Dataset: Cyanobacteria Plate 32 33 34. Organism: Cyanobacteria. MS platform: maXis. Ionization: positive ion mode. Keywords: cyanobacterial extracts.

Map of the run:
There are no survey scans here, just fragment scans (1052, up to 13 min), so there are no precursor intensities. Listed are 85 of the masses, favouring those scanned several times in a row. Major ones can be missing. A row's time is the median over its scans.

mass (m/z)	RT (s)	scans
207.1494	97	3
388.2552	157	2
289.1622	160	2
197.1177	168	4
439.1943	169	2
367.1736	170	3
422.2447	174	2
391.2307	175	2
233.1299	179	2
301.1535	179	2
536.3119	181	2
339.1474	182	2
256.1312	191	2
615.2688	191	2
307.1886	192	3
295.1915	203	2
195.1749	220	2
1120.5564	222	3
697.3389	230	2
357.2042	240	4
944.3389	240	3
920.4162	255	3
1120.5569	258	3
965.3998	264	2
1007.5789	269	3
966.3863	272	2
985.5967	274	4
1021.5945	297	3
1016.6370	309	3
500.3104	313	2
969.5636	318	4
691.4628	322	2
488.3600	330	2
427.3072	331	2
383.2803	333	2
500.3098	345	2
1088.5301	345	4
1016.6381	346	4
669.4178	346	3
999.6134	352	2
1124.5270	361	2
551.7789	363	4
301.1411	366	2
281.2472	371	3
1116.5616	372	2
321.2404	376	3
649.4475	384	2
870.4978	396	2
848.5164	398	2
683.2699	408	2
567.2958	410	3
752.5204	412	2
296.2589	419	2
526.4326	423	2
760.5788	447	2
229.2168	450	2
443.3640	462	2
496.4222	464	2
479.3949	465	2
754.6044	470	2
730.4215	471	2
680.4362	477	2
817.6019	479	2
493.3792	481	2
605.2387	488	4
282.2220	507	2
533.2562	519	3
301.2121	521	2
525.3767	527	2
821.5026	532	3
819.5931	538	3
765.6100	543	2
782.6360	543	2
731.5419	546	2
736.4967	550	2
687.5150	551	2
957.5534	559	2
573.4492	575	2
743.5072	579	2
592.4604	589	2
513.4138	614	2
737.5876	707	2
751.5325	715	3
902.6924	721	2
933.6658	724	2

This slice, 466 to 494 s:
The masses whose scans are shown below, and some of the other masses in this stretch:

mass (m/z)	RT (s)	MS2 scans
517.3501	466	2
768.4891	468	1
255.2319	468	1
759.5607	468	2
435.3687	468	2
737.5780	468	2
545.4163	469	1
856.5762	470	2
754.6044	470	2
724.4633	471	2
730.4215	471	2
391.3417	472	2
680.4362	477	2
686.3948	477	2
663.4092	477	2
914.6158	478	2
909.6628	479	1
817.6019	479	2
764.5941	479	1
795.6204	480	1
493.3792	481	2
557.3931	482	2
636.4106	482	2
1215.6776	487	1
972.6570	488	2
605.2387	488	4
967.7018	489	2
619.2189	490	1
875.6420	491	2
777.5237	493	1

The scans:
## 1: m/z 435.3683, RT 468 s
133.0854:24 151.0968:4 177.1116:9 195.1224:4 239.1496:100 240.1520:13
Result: Tentatively CCCCCCCCCCCCCCOCCOCCOCCOCCOCCO or a related isomer (C24H50O6, [M+H]+). Confidence 0.52.
Annotated peaks:
- m/z 151.0968 C6H15O4+
- m/z 195.1224 C8H19O5+
- m/z 239.1496 C10H23O6+

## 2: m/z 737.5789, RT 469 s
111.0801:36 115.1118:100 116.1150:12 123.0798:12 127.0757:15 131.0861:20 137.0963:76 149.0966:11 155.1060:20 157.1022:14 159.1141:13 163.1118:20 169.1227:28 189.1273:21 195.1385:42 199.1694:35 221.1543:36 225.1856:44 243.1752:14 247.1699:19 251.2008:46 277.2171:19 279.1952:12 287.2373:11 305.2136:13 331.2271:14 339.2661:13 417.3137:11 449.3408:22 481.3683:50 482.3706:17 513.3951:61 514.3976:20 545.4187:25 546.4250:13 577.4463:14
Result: Small ions: 169.1227 C10H17O2+, 149.0966 C10H13O+, 137.0963 C9H13O+, 131.0861 C10H11+, 127.0757 C7H11O2+.

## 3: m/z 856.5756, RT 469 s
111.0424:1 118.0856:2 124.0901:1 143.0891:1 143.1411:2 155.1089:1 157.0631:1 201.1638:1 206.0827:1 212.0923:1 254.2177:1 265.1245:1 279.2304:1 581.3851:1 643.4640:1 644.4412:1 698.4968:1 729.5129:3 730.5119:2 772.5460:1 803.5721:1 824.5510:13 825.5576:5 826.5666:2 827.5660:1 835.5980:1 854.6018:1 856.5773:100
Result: Neutral losses: CH2O to 826.5666, CH4O to 824.5510. Small ions: 118.0856 C5H12NO2+.

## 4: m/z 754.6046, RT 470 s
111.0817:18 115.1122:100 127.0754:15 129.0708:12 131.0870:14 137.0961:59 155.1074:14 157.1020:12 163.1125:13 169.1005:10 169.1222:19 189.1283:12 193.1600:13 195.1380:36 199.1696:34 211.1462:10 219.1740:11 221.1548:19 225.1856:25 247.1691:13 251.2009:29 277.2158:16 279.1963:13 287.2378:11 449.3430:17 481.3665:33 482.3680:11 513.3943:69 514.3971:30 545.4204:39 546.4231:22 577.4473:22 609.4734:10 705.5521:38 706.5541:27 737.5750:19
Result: Neutral losses: NH3 to 737.5750. Small ions: 169.1005 C13H13+, 163.1125 C11H15O+, 157.1020 C12H13+, 155.1074 C9H15O2+, 129.0708 C10H9+, 115.1122 C7H15O+.

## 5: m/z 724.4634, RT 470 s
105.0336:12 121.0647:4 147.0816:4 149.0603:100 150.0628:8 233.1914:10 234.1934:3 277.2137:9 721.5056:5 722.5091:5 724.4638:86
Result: Tentative composition C39H66NO11+. Another ion of the same compound would help confirm this. Confidence 0.60.
Annotated peaks:
- m/z 105.0336 C7H5O+
- m/z 121.0647 C8H9O+
- m/z 149.0603 C9H9O2+
- m/z 724.4638 precursor

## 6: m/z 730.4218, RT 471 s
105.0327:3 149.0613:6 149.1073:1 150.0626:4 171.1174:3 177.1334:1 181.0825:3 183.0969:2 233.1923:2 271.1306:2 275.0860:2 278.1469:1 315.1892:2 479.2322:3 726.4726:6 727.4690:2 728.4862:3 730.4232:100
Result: Small ions: 171.1174 C13H15+, 149.1073 C9H13N2+.

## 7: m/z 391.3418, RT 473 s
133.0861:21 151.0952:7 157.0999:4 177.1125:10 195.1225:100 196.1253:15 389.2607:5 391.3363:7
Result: Tentatively 2-[2-[2-(2-tetradecoxyethoxy)ethoxy]ethoxy]ethanol, CCCCCCCCCCCCCCOCCOCCOCCOCCO or a related isomer (C22H46O5, [M+H]+). Confidence 0.59. Class: Organooxygen compounds.
Annotated peaks:
- m/z 195.1225 C8H19O5+

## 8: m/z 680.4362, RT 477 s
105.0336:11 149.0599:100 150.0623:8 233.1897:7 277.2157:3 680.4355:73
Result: [M+NH4]+ of C37H58O10; best candidate, uncertain: CCCCCCCCc1ccc(OCCOCCOCCOCCOCCOCCOCCOCCOC(=O)c2ccccc2)cc1. Confidence 0.67.
Annotated peaks:
- m/z 105.0336 C7H5O+
- m/z 149.0599 C9H9O2+
- m/z 233.1897 C16H25O+
- m/z 680.4355 precursor
Ranked candidates for C37H58O10 [M+NH4]+:
- 0.67 CCCCCCCCc1ccc(OCCOCCOCCOCCOCCOCCOCCOCCOC(=O)c2ccccc2)cc1
- 0.33 something else

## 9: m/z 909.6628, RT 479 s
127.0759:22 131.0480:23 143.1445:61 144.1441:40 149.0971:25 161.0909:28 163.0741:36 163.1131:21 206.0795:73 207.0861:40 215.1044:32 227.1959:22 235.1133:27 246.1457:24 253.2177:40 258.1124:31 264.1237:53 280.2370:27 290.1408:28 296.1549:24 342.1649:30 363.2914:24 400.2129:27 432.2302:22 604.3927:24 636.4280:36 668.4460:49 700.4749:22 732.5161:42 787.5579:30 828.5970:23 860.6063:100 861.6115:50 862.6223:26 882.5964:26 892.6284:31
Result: Small ions: 161.0909 C6H13N2O3+, 127.0759 C7H11O2+.

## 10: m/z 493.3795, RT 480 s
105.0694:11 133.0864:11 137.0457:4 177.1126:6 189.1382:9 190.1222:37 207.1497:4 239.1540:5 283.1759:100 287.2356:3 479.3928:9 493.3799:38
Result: Small ions: 133.0864 C6H13O3+, 105.0694 C8H9+.

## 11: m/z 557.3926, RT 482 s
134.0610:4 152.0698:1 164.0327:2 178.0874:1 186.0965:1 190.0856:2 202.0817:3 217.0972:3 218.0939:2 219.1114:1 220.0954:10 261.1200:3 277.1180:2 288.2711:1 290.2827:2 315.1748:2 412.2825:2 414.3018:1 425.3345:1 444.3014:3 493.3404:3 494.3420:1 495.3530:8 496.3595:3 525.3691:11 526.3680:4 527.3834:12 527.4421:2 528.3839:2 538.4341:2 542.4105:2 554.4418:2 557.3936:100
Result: Likely formula C31H54N2O5 ([M+Na]+, ion C31H54N2NaO5+). Confidence 0.95.
Annotated peaks:
- m/z 134.0610 C8H8NO+
- m/z 152.0698 C8H10NO2+
- m/z 164.0327 C6H7NNaO3+
- m/z 190.0856 C11H12NO2+
- m/z 261.1200 C12H18N2NaO3+
- m/z 412.2825 C24H39NNaO3+
- m/z 414.3018 C26H40NO3+
- m/z 495.3530 C29H48N2NaO3+ (C2H6O2 lost)
- m/z 525.3691 C30H50N2NaO4+ (CH4O lost)
- m/z 527.3834 C30H52N2NaO4+ (CH2O lost)
- m/z 557.3936 precursor
Ranked candidates for C31H54N2O5 [M+Na]+:
- 0.33 CCCCCCCCCC(C)=CC(CC=CCCC(=O)N(C)C(COC)C(=O)N1CCCC1C(C)=O)OC
- 0.67 something else

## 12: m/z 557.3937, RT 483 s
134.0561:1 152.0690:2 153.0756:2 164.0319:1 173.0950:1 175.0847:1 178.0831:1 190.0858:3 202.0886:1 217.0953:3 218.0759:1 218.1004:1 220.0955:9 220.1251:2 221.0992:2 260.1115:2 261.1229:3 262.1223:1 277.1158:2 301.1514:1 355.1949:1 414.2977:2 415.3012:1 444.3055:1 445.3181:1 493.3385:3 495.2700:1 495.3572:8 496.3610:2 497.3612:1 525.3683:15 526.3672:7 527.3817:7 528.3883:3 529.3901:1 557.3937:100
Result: Likely formula C31H54N2O5 ([M+Na]+, ion C31H54N2NaO5+). Confidence 0.97.
Annotated peaks:
- m/z 152.0690 C6H11NNaO2+
- m/z 153.0756 C5H13O5+
- m/z 164.0319 C6H7NNaO3+
- m/z 173.0950 C12H13O+
- m/z 175.0847 C8H12N2NaO+
- m/z 178.0831 C8H13NNaO2+
- m/z 190.0858 C11H12NO2+
- m/z 217.0953 C10H14N2NaO2+
- m/z 220.1251 C17H16+•
- m/z 260.1115 C12H17N2NaO3+•
- m/z 262.1223 C18H16NO+
- m/z 277.1158 C12H18N2NaO4+
- m/z 301.1514 C15H22N2NaO3+
- m/z 415.3012 C30H39O+
- m/z 444.3055 C25H43NNaO4+
- m/z 525.3683 C30H50N2NaO4+ (CH4O lost)
- m/z 527.3817 C30H52N2NaO4+ (CH2O lost)
- m/z 528.3883 C30H53N2NaO4+•
- m/z 557.3937 precursor
Ranked candidates for C31H54N2O5 [M+Na]+:
- 0.33 CCCCCCCCCC(C)=CC(CC=CCCC(=O)N(C)C(COC)C(=O)N1CCCC1C(C)=O)OC
- 0.67 something else

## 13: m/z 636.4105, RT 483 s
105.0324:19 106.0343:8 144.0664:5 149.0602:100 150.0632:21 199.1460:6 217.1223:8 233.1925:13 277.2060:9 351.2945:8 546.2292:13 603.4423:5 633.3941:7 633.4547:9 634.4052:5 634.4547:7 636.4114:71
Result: Likely formula C35H54O9 ([M+NH4]+, ion C35H58NO9+). Confidence 0.84. Class: Benzene and substituted derivatives.
Annotated peaks:
- m/z 105.0324 C7H5O+
- m/z 149.0602 C9H9O2+
- m/z 217.1223 C14H17O2+
Ranked candidates for C35H54O9 [M+NH4]+:
- 0.17 CC(C)(C)CC(C)(C)c1ccc(OCCOCCOCCOCCOCCOCCOCCOC(=O)c2ccccc2)cc1 (in silico)
- 0.04 CCCCCCCCc1ccc(OCCOCCOCCOCCOCCOCCOCCOC(=O)c2ccccc2)cc1
- 0.79 something else

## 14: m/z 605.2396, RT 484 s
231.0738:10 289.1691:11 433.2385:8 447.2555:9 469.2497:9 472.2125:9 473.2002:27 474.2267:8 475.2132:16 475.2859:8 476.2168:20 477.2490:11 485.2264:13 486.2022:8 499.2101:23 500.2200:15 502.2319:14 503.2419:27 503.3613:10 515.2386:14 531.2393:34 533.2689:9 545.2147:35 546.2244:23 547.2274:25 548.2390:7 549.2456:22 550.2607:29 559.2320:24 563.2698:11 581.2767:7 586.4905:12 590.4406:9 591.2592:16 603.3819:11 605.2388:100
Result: Tentative composition C35H33N4O6+. This scan alone may not settle the call.

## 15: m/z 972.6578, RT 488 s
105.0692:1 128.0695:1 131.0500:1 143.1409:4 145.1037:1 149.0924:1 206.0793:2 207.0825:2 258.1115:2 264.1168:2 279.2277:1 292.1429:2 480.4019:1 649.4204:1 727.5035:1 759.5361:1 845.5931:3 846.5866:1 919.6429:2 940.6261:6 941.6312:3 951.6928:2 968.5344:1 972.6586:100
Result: Neutral losses: CH4O to 940.6261. Small ions: 105.0692 C8H9+.

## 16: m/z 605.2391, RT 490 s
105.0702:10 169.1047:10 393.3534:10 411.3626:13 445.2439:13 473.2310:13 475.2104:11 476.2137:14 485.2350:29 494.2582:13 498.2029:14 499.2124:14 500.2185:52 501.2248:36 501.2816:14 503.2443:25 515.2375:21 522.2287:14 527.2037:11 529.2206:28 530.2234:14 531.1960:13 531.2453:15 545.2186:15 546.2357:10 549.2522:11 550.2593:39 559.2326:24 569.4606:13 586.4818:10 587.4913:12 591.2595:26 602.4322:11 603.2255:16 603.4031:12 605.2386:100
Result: Tentative composition C35H33N4O6+. This scan alone may not settle the call.

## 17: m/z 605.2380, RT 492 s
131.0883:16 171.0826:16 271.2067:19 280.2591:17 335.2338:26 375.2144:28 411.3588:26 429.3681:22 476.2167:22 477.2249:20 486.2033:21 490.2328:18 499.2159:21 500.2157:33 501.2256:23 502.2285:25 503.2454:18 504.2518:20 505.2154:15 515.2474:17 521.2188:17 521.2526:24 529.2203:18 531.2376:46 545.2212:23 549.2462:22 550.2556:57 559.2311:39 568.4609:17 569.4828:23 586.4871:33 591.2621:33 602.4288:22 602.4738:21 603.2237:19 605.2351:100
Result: Tentative composition C35H33N4O6+. This scan alone may not settle the call.

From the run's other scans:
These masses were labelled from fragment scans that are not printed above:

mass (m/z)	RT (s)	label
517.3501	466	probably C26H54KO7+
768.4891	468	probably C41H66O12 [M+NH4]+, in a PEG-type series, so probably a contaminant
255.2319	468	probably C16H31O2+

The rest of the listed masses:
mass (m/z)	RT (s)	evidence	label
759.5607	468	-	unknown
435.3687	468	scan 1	tentatively CCCCCCCCCCCCCCOCCOCCOCCOCCOCCO or an isomer, C24H50O6 [M+H]+, usually a lab contaminant
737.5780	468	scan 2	unknown
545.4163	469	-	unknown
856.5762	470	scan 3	unknown
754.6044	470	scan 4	unknown
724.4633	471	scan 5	tentatively C39H66NO11+, in a PEG-type series, so probably a contaminant
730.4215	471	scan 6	unknown
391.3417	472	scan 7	tentatively 2-[2-[2-(2-tetradecoxyethoxy)ethoxy]ethoxy]ethanol or an isomer, C22H46O5 [M+H]+, usually a lab contaminant
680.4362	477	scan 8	tentatively CCCCCCCCc1ccc(OCCOCCOCCOCCOCCOCCOCCOCCOC(=O)c2ccccc2)cc1, C37H58O10 [M+NH4]+, usually a lab contaminant
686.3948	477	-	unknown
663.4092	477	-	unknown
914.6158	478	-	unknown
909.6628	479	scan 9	unknown
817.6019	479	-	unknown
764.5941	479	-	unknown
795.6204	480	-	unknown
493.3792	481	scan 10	unknown
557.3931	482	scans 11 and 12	probably C31H54N2O5 [M+Na]+
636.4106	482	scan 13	probably C35H54O9 [M+NH4]+, in a PEG-type series, so probably a contaminant
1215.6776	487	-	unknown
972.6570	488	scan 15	unknown
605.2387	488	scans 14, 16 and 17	tentatively C35H33N4O6+
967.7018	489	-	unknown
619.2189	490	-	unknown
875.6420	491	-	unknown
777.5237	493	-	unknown